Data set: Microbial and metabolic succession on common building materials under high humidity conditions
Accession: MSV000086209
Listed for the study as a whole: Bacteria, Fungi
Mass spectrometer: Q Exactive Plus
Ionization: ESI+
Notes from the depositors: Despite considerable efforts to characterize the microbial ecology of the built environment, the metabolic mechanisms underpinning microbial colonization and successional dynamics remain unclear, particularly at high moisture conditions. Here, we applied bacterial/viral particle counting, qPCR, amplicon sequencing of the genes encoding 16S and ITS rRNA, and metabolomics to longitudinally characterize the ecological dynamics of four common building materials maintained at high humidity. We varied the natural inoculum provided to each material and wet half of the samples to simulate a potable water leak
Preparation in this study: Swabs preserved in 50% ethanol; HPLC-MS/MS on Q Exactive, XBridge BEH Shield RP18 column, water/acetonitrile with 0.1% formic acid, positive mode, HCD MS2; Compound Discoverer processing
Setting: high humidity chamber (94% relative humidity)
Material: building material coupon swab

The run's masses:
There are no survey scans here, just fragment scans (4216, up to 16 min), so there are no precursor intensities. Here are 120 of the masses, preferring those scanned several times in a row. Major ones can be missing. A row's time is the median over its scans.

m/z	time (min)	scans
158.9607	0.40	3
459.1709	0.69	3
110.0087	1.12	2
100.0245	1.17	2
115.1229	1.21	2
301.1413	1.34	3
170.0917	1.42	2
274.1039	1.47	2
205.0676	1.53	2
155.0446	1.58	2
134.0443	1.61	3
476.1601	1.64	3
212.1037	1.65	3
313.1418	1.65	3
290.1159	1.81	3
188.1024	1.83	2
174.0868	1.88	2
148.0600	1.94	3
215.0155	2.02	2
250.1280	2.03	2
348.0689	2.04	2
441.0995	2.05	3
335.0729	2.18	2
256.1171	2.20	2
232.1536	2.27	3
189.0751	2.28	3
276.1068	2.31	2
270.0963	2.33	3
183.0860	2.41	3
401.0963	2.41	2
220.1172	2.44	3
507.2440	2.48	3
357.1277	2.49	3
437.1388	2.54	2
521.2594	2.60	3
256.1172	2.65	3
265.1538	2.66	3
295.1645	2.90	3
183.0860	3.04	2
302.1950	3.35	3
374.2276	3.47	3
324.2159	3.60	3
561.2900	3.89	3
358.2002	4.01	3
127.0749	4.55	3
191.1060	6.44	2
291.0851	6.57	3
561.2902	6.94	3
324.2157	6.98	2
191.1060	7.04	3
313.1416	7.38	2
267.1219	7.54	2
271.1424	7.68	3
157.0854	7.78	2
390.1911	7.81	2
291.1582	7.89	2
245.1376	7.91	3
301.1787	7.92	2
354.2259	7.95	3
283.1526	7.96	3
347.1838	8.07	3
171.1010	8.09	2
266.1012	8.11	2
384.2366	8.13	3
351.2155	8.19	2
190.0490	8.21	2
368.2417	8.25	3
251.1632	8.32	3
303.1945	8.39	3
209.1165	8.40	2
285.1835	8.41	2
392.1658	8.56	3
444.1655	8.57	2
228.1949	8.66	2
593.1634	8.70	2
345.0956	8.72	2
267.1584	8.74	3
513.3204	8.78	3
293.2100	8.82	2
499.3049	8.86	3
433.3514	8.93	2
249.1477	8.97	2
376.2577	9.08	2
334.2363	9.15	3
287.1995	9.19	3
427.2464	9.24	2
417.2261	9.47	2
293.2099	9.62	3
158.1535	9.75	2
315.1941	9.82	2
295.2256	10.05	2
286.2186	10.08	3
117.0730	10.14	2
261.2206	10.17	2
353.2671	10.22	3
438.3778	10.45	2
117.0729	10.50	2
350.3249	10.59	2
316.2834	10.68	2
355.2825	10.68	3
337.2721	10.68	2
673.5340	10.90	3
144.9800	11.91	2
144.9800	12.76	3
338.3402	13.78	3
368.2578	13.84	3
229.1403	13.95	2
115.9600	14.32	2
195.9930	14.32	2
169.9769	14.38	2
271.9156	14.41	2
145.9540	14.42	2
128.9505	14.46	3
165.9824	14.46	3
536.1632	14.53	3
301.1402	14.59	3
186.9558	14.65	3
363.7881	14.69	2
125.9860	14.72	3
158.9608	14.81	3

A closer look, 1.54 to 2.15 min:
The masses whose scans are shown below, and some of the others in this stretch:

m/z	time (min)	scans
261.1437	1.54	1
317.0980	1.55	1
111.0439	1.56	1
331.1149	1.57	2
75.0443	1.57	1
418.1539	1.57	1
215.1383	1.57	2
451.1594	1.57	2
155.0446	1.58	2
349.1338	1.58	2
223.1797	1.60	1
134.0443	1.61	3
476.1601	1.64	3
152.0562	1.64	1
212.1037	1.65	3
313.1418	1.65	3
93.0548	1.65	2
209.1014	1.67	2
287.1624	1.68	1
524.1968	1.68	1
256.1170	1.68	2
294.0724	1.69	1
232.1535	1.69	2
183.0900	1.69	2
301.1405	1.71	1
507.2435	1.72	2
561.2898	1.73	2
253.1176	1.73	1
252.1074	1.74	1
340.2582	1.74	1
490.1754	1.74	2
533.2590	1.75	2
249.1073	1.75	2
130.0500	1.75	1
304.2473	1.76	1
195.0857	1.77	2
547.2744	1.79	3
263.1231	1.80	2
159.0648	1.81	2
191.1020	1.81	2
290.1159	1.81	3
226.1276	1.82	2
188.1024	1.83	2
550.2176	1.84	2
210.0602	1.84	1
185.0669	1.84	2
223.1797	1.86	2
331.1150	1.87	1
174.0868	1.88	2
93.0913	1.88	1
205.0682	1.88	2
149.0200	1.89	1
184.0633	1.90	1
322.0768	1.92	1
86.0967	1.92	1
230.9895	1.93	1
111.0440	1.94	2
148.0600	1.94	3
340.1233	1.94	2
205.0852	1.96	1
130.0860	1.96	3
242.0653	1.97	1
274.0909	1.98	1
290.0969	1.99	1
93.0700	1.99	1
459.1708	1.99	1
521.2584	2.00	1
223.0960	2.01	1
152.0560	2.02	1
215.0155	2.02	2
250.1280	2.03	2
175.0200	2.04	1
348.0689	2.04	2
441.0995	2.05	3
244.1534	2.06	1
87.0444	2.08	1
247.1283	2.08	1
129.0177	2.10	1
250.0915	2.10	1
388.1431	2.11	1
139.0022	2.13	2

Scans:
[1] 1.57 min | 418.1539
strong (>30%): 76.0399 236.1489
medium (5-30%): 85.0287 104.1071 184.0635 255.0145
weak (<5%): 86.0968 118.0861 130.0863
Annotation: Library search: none. No confident formula. Small ions: 104.1071 C5H14NO+, 85.0287 C4H5O2+, 76.0399 C2H6NO2+. Commonly read as 104.1071 (choline), though other structures fit.

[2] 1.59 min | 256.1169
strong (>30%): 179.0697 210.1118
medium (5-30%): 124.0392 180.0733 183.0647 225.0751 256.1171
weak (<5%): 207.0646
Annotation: [M+H]+ of C12H17NO5; best candidate, uncertain: CNC(Cc1cc(OC)c(O)c(OC)c1)C(=O)O. Likely class: Carboxylic acids and derivatives.
Ranked candidates for C12H17NO5 [M+H]+:
  CNC(Cc1cc(OC)c(O)c(OC)c1)C(=O)O, p=0.64
  other, p=0.36
Peak assignments:
  m/z 124.0392 C6H6NO2+
  m/z 179.0697 C10H11O3+ (C2H7NO2 lost)
  m/z 183.0647 C9H11O4+ (C3H7NO lost)
  m/z 207.0646 C11H11O4+
  m/z 210.1118 C11H16NO3+ (CH2O2 lost)
  m/z 225.0751 C11H13O5+ (CH5N lost)
  m/z 256.1171 C12H18NO5+ (precursor)

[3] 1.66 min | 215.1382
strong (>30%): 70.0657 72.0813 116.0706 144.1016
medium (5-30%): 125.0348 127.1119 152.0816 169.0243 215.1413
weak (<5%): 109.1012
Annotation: C10H18N2O3, [M+H]+: Valylproline or an isomer (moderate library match). CC(C)C(N)C(=O)N1CCCC1C(=O)O.
Peak assignments:
  m/z 70.0657 C4H8N+
  m/z 72.0813 C4H10N+
  m/z 116.0706 C5H10NO2+ (C5H9NO lost)
  m/z 215.1413 C10H19N2O3+ (precursor)

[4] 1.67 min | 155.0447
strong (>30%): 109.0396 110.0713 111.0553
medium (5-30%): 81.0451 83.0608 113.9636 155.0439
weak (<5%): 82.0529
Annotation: [M+H]+ of C6H6N2O3; best candidate, uncertain: 3-(1H-imidazol-5-yl)-2-oxopropanoic acid, O=C(O)C(=O)Cc1cnc[nH]1.
Ranked candidates for C6H6N2O3 [M+H]+:
  3-(1H-imidazol-5-yl)-2-oxopropanoic acid, O=C(O)C(=O)Cc1cnc[nH]1, p=0.53
  other, p=0.47
Peak assignments:
  m/z 81.0451 C4H5N2+ (C2H2O3 lost)
  m/z 83.0608 C4H7N2+ (C2O3 lost)
  m/z 109.0396 C5H5N2O+ (CH2O2 lost)
  m/z 111.0553 C5H7N2O+ (CO2 lost)
  m/z 155.0439 C6H7N2O3+ (precursor)

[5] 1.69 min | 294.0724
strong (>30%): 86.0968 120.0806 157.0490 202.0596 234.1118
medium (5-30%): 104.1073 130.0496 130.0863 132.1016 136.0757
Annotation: Comes out with scan 2, and the two masses fit one molecule, C12H17NO5, as [M+H]+ there and [M+K]+ here. From this scan alone: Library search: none. Ranked ion formulas (unconfirmed): C10H17NO7P+, score 0.27. Small ions: 136.0757 C8H10NO+, 130.0863 C6H12NO2+, 130.0496 C5H8NO3+, 120.0806 C8H10N+, 104.1073 C5H14NO+, 86.0968 C5H12N+. Commonly read as 136.0757 (tyrosine immonium), 120.0806 (phenylalanine immonium), 104.1073 (choline), though other structures fit.

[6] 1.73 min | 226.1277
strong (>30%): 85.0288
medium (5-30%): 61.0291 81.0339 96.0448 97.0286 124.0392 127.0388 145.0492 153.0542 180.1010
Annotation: Composition C8H20NO6+; not identified further. Likely class: Organooxygen compounds.
Peak assignments:
  m/z 61.0291 C2H5O2+
  m/z 81.0339 C5H5O+
  m/z 85.0288 C4H5O2+
  m/z 97.0286 C5H5O2+
  m/z 127.0388 C6H7O3+
  m/z 145.0492 C6H9O4+

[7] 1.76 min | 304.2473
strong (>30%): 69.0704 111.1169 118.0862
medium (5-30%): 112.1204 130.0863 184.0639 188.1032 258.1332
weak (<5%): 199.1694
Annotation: Composition C16H34NO4+; not identified further.
Peak assignments:
  m/z 69.0704 C5H9+
  m/z 111.1169 C8H15+
  m/z 199.1694 C12H23O2+

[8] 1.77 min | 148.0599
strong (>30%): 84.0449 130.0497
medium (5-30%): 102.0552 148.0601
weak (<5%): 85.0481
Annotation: [M+H]+, C5H9NO4, NC(CCC(=O)O)C(=O)O, glutamic acid [level 2].
Peak assignments:
  m/z 84.0449 C4H6NO+ (CH2O2 + H2O lost)
  m/z 102.0552 C4H8NO2+ (CH2O2 lost)
  m/z 130.0497 C5H8NO3+ (H2O lost)
  m/z 148.0601 C5H10NO4+ (precursor)

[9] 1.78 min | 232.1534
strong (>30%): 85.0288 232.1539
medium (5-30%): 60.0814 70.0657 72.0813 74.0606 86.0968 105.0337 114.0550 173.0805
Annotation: CAR 4:0, C11H21NO4, [M+H]+; acylcarnitine by its class-specific fragments.
Peak assignments:
  m/z 60.0814 C3H10N+
  m/z 70.0657 C4H8N+
  m/z 72.0813 C4H10N+
  m/z 74.0606 C3H8NO+
  m/z 85.0288 C4H5O2+
  m/z 86.0968 C5H12N+
  m/z 105.0337 C7H5O+
  m/z 114.0550 C5H8NO2+
  m/z 173.0805 C8H13O4+ (C3H9N lost)
  m/z 232.1539 C11H22NO4+ (precursor)

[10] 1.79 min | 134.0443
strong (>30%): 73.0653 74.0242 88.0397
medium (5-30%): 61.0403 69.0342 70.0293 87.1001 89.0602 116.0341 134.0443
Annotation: Composition C4H8NO4+; not identified further.
Peak assignments:
  m/z 70.0293 C3H4NO+ (CH2O2 + H2O lost)
  m/z 74.0242 C2H4NO2+ (C2H4O2 lost)
  m/z 88.0397 C3H6NO2+ (CH2O2 lost)
  m/z 116.0341 C4H6NO3+ (H2O lost)
  m/z 134.0443 C4H8NO4+ (precursor)

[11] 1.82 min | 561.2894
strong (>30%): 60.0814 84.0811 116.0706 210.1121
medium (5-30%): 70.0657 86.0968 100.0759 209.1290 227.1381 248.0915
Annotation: Ion formula probably C28H41N4O8+. This ion alone may not settle the call.
Peak assignments:
  m/z 60.0814 C3H10N+
  m/z 70.0657 C4H8N+
  m/z 84.0811 C5H10N+
  m/z 86.0968 C5H12N+
  m/z 100.0759 C5H10NO+
  m/z 116.0706 C5H10NO2+
  m/z 209.1290 C11H17N2O2+
  m/z 210.1121 C11H16NO3+
  m/z 227.1381 C11H19N2O3+
  m/z 248.0915 C13H14NO4+

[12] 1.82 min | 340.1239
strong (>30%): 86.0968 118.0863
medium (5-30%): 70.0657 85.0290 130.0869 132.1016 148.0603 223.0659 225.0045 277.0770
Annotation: Ion formula probably C12H22NO10+. This scan alone may not settle the call.
Peak assignments:
  m/z 85.0290 C4H5O2+

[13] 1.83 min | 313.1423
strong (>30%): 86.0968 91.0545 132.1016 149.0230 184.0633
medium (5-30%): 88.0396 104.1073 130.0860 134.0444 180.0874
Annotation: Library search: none. No confident formula. Small ions: 104.1073 C5H14NO+, 91.0545 C7H7+, 88.0396 C3H6NO2+, 86.0968 C5H12N+. Commonly read as 91.0545 (benzyl or tropylium), 86.0968 (leucine or isoleucine immonium), though other structures fit.

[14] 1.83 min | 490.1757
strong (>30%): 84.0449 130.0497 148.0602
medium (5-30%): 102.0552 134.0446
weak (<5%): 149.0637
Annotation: Reads as magnesium adduct ion (MgC17H30N4O11+).

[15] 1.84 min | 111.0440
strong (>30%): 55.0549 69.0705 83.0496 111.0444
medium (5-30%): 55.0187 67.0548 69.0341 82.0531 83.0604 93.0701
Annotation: C6H7O2+; most likely C6H6O2 as [M+H]+. No structure assigned.
Ranked candidates:
  Hydroquinone, Oc1ccc(O)cc1 as [M+H]+, p=0.14
  6-hydroxyhex-4-ynoic acid, O=C(O)CCC#CCO as [M+H-H2O]+, p=0.04
  other, p=0.82
Peak assignments:
  m/z 55.0187 C3H3O+ (C3H4O lost)
  m/z 55.0549 C4H7+ (C2O2 lost)
  m/z 67.0548 C5H7+ (CO2 lost)
  m/z 69.0341 C4H5O+ (C2H2O lost)
  m/z 83.0496 C5H7O+ (CO lost)
  m/z 111.0444 C6H7O2+ (precursor)

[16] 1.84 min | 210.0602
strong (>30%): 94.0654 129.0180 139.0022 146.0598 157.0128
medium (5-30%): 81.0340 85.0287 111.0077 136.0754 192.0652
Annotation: Composition C6H12NO7+; not identified further.
Ranked candidates for C6H8O7 [M+NH4]+:
  Citric acid, O=C(O)CC(O)(CC(=O)O)C(=O)O, p=0.35
  other, p=0.65
Peak assignments:
  m/z 81.0340 C5H5O+
  m/z 85.0287 C4H5O2+
  m/z 111.0077 C5H3O3+
  m/z 129.0180 C5H5O4+
  m/z 157.0128 C6H5O5+ (2 H2O + NH3 lost)

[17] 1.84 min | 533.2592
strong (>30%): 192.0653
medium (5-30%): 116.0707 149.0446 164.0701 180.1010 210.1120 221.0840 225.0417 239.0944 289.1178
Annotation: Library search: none. No confident formula. Small ions: 149.0446 C5H9O5+, 116.0707 C5H10NO2+.

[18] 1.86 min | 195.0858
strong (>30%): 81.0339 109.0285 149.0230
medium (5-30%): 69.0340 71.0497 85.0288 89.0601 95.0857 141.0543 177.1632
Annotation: [M+H]+ of C7H14O6; a weak lead is Quebrachitol, COC1C(O)C(O)C(O)C(O)C1O or something close to it.
Ranked candidates for C7H14O6 [M+H]+:
  Quebrachitol, COC1C(O)C(O)C(O)C(O)C1O, p=0.26
  other, p=0.74
Peak assignments:
  m/z 69.0340 C4H5O+
  m/z 71.0497 C4H7O+
  m/z 81.0339 C5H5O+
  m/z 85.0288 C4H5O2+
  m/z 89.0601 C4H9O2+
  m/z 109.0285 C6H5O2+
  m/z 141.0543 C7H9O3+ (3 H2O lost)

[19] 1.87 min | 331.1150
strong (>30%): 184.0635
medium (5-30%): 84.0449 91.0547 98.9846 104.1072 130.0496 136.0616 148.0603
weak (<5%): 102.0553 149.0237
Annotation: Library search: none. No confident formula. Small ions: 136.0616 C5H6N5+, 130.0496 C5H8NO3+, 104.1072 C5H14NO+, 91.0547 C7H7+, 84.0449 C4H6NO+.

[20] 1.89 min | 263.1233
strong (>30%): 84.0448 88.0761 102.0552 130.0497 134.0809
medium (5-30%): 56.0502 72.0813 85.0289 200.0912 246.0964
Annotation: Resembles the [M+H]+ spectrum of Gamma-Glutamylalanine (CC(NC(=O)CCC(N)C(=O)O)C(=O)O, m/z 219.0975); the precursor differs by +C2H4O. 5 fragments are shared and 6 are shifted. Formula C10H18N2O6, [M+H]+. Treat the relationship as a lead only.
Peak assignments:
  m/z 56.0502 C3H6N+
  m/z 84.0448 C4H6NO+
  m/z 85.0289 C4H5O2+
  m/z 88.0761 C4H10NO+
  m/z 102.0552 C4H8NO2+
  m/z 130.0497 C5H8NO3+
  m/z 134.0809 C5H12NO3+
  m/z 200.0912 C9H14NO4+ (CH5NO2 lost)
  m/z 246.0964 C10H16NO6+ (NH3 lost)

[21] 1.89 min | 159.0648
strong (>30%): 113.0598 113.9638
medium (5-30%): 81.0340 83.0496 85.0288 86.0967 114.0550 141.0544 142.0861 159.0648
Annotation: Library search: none. No confident formula. Neutral losses: H2O to 141.0544, CH2O2 to 113.0598. Small ions: 141.0544 C7H9O3+, 114.0550 C5H8NO2+, 113.0598 C6H9O2+, 85.0288 C4H5O2+, 83.0496 C5H7O+, 81.0340 C5H5O+.

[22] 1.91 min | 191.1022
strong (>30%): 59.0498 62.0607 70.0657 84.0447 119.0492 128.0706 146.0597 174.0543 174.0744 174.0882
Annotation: C7H15N2O4+; most likely C7H14N2O4 as [M+H]+. No structure assigned.
Ranked candidates for C7H14N2O4 [M+H]+:
  n5-(2-hydroxyethyl)-l-glutamine, NC(CCC(=O)NCCO)C(=O)O, p=0.07
  2-amino-5-(2-aminoethoxy)-5-oxopentanoic acid, NCCOC(=O)CCC(N)C(=O)O, p=0.06
  other, p=0.87
Peak assignments:
  m/z 59.0498 C3H7O+
  m/z 62.0607 C2H8NO+
  m/z 70.0657 C4H8N+
  m/z 84.0447 C4H6NO+
  m/z 128.0706 C6H10NO2+ (CH5NO2 lost)

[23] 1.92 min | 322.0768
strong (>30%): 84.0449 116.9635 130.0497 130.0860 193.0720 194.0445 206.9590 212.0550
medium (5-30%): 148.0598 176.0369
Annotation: C11H16NO10+; most likely C11H15NO10 as [M+H]+. No structure assigned. Likely class: Carboxylic acids and derivatives.
Peak assignments:
  m/z 84.0449 C4H6NO+
  m/z 130.0497 C5H8NO3+
  m/z 130.0860 C6H12NO2+
  m/z 148.0598 C5H10NO4+
  m/z 194.0445 C9H8NO4+
  m/z 212.0550 C9H10NO5+

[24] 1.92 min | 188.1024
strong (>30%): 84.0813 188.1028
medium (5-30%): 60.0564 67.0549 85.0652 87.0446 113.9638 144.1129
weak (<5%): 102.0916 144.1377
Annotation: Composition C7H14N3O3+; not identified further. Likely class: Carboxylic acids and derivatives.
Ranked candidates for C7H13N3O3 [M+H]+:
  5-guanidino-3-methyl-2-oxopentanoic acid, CC(CCNC(=N)N)C(=O)C(=O)O, p=0.16
  6-(diaminomethylideneamino)-2-oxohexanoic acid, NC(N)=NCCCCC(=O)C(=O)O, p=0.11
  other, p=0.73
Peak assignments:
  m/z 67.0549 C5H7+
  m/z 84.0813 C5H10N+
  m/z 85.0652 C5H9O+
  m/z 87.0446 C4H7O2+
  m/z 102.0916 C5H12NO+ (C2H2N2O2 lost)
  m/z 144.1129 C6H14N3O+ (CO2 lost)
  m/z 188.1028 C7H14N3O3+ (precursor)

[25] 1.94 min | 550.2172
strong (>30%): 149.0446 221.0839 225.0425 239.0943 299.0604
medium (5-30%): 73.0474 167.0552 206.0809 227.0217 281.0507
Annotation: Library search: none. No confident formula. Small ions: 149.0446 C5H9O5+.

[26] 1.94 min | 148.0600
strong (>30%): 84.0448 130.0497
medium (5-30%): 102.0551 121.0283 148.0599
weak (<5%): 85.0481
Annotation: Putatively glutamic acid (C5H9NO4, [M+H]+): C(CC(N)C(=O)O)C(=O)O.
Peak assignments:
  m/z 84.0448 C4H6NO+ (CH2O2 + H2O lost)
  m/z 102.0551 C4H8NO2+ (CH2O2 lost)
  m/z 130.0497 C5H8NO3+ (H2O lost)
  m/z 148.0599 C5H10NO4+ (precursor)

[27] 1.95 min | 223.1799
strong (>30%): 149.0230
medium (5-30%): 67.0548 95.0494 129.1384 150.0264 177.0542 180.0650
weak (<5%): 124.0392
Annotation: Composition C13H23N2O+; not identified further. This scan alone may not settle the call. Some main peaks are unassigned, so the spectrum may be mixed.

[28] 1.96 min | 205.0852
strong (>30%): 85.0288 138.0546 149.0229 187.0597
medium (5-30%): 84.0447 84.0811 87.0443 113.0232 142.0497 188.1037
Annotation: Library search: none. No confident formula. Neutral losses: C4H8 to 149.0229. Small ions: 113.0232 C5H5O3+, 87.0443 C4H7O2+, 85.0288 C4H5O2+, 84.0811 C5H10N+, 84.0447 C4H6NO+. Commonly read as 84.0811 (lysine or pipecolate immonium), 84.0447 (glutamate or glutamine fragment), though other structures fit.

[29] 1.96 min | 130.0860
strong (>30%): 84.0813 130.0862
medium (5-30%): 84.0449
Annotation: [M+H]+ of C6H11NO2; best candidate, uncertain: Pipecolic acid, O=C(O)C1CCCCN1.
Ranked candidates for C6H11NO2 [M+H]+:
  Pipecolic acid, O=C(O)C1CCCCN1, p=0.70
  other, p=0.30
Peak assignments:
  m/z 84.0449 C4H6NO+ (C2H6O lost)
  m/z 84.0813 C5H10N+ (CH2O2 lost)
  m/z 130.0862 C6H12NO2+ (precursor)

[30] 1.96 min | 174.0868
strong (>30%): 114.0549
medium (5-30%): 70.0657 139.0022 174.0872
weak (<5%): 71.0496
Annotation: Composition C6H12N3O3+; not identified further.
Ranked candidates for C6H11N3O3 [M+H]+:
  2-oxoarginine, N=C(N)NCCCC(=O)C(=O)O, p=0.41
  other, p=0.59
Peak assignments:
  m/z 70.0657 C4H8N+
  m/z 71.0496 C4H7O+
  m/z 114.0549 C5H8NO2+ (CH4N2O lost)
  m/z 174.0872 C6H12N3O3+ (precursor)

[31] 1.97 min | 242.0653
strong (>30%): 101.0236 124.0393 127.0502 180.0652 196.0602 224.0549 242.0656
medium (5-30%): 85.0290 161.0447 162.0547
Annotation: C10H12NO6+; most likely C10H11NO6 as [M+H]+. No structure assigned.
Peak assignments:
  m/z 85.0290 C4H5O2+
  m/z 101.0236 C4H5O3+
  m/z 124.0393 C6H6NO2+
  m/z 161.0447 C6H9O5+ (C4H3NO lost)
  m/z 162.0547 C9H8NO2+ (CH4O4 lost)
  m/z 180.0652 C9H10NO3+ (CH2O3 lost)
  m/z 196.0602 C9H10NO4+ (CH2O2 lost)
  m/z 224.0549 C10H10NO5+ (H2O lost)
  m/z 242.0656 C10H12NO6+ (precursor)

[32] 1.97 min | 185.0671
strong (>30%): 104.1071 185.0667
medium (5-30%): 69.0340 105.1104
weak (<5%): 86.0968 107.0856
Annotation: [M+H]+ of C5H13NO4S, probably choline sulfate, C[N+](C)(C)CCOS(=O)(=O)[O-]. Likely class: Organic sulfuric acids and derivatives. What was isolated is the M+1 isotope of that ion.

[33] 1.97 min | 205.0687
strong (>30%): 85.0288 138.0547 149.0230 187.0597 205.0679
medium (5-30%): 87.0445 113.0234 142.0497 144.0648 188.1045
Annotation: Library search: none. No confident formula. Neutral losses: H2O to 187.0597. Small ions: 144.0648 C6H10NO3+, 142.0497 C6H8NO3+, 138.0547 C7H8NO2+.

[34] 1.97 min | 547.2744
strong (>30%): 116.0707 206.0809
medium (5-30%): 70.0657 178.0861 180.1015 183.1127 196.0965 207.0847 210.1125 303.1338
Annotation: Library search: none. No confident formula. Small ions: 116.0707 C5H10NO2+, 70.0657 C4H8N+.

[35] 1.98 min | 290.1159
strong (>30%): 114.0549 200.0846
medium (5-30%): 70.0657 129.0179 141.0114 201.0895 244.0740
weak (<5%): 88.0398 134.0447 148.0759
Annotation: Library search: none. Ranked ion formulas (unconfirmed): C11H20N3O4S+, score 0.65. If right, neutral C11H19N3O4S, [M+H]+. If C11H20N3O4S+: fragments: 244.0740 C9H14N3O3S+, 200.0846 C8H14N3OS+, 148.0759 C9H10NO+, 141.0114 C5H5N2OS+, 134.0447 C4H8NO4+, 129.0179 C5H5O4+, 114.0549 C5H8NO2+, 88.0398 C3H6NO2+, 70.0657 C4H8N+. Neutral losses: C2H6O to 244.0740.

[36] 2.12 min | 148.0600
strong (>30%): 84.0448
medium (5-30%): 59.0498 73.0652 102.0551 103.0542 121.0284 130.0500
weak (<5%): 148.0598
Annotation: Composition C5H10NO4+; not identified further.
Peak assignments:
  m/z 59.0498 C3H7O+ (C2H3NO3 lost)
  m/z 73.0652 C4H9O+ (CHNO3 lost)
  m/z 84.0448 C4H6NO+ (CH2O2 + H2O lost)
  m/z 102.0551 C4H8NO2+ (CH2O2 lost)
  m/z 130.0500 C5H8NO3+ (H2O lost)
  m/z 148.0598 C5H10NO4+ (precursor)

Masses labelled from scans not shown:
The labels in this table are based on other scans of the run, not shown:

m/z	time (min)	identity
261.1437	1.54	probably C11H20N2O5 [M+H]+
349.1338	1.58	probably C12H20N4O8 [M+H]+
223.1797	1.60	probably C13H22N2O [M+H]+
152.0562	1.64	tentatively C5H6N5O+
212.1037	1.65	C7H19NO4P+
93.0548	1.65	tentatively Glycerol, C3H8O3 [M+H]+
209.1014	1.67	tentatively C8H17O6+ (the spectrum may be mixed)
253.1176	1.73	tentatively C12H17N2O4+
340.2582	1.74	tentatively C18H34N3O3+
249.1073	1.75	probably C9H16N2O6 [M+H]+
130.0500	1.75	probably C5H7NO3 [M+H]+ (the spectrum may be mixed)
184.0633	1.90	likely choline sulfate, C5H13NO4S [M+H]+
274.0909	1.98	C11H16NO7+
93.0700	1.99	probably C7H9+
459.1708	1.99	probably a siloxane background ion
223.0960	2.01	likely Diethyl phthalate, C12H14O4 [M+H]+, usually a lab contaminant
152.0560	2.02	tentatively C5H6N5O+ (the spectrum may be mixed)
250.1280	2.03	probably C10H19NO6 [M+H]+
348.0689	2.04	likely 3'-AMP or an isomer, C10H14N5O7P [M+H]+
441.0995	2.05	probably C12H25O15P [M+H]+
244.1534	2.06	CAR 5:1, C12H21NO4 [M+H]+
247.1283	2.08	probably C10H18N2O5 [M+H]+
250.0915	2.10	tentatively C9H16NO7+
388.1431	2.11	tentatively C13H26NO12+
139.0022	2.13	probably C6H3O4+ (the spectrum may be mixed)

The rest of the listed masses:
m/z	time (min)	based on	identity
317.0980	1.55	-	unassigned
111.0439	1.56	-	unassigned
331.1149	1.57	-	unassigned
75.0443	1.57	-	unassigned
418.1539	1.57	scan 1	unassigned
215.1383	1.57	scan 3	tentatively Valylproline or an isomer, C10H18N2O3 [M+H]+
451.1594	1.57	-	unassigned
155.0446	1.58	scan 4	tentatively 3-(1H-imidazol-5-yl)-2-oxopropanoic acid, C6H6N2O3 [M+H]+
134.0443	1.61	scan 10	C4H8NO4+
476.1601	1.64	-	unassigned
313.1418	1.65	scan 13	unassigned
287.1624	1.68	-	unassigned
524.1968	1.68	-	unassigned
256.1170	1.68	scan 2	tentatively CNC(Cc1cc(OC)c(O)c(OC)c1)C(=O)O, C12H17NO5 [M+H]+
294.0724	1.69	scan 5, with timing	probably [M+K]+ of the molecule that gives 256.1170 (tentatively CNC(Cc1cc(OC)c(O)c(OC)c1)C(=O)O)
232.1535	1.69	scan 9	CAR 4:0, C11H21NO4 [M+H]+
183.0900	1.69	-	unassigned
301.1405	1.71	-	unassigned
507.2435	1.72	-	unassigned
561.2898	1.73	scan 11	tentatively C28H41N4O8+
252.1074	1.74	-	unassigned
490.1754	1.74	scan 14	probably a magnesium adduct ion
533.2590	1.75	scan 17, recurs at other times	unassigned (perhaps background, or a peak's tail)
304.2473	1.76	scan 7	C16H34NO4+
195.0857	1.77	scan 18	tentatively Quebrachitol or an isomer, C7H14O6 [M+H]+
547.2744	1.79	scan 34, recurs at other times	unassigned (perhaps background, or a peak's tail)
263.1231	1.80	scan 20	probably C10H18N2O6 [M+H]+
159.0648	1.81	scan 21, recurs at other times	unassigned (perhaps background, or a peak's tail)
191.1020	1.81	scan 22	probably C7H14N2O4 [M+H]+
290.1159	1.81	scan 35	unassigned
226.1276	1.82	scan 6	C8H20NO6+
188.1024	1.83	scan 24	C7H14N3O3+
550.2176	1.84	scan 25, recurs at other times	unassigned (perhaps background, or a peak's tail)
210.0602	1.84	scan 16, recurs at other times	C6H12NO7+ (perhaps background, or a peak's tail)
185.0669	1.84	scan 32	perhaps an isotope peak of C5H14NO4S+
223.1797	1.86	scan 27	probably C13H23N2O+ (the spectrum may be mixed)
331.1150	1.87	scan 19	unassigned
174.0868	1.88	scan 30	C6H12N3O3+
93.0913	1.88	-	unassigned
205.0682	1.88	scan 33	unassigned
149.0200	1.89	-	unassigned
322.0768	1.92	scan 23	probably C11H15NO10 [M+H]+
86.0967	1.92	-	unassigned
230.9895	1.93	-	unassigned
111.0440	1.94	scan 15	probably C6H6O2 [M+H]+
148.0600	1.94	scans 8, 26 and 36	putatively glutamic acid, C5H9NO4 [M+H]+
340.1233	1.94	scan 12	tentatively C12H22NO10+
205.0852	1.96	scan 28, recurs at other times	unassigned (perhaps background, or a peak's tail)
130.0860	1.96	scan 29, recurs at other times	tentatively Pipecolic acid, C6H11NO2 [M+H]+ (perhaps background, or a peak's tail)
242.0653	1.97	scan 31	probably C10H11NO6 [M+H]+
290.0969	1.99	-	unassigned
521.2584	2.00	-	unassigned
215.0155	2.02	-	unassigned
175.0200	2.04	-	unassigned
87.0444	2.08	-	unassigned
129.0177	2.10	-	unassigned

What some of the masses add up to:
- At 1.68 min, 2 masses probably come from one molecule, tentatively CNC(Cc1cc(OC)c(O)c(OC)c1)C(=O)O (C12H17NO5): 256.1170 [M+H]+ and 294.0724 [M+K]+.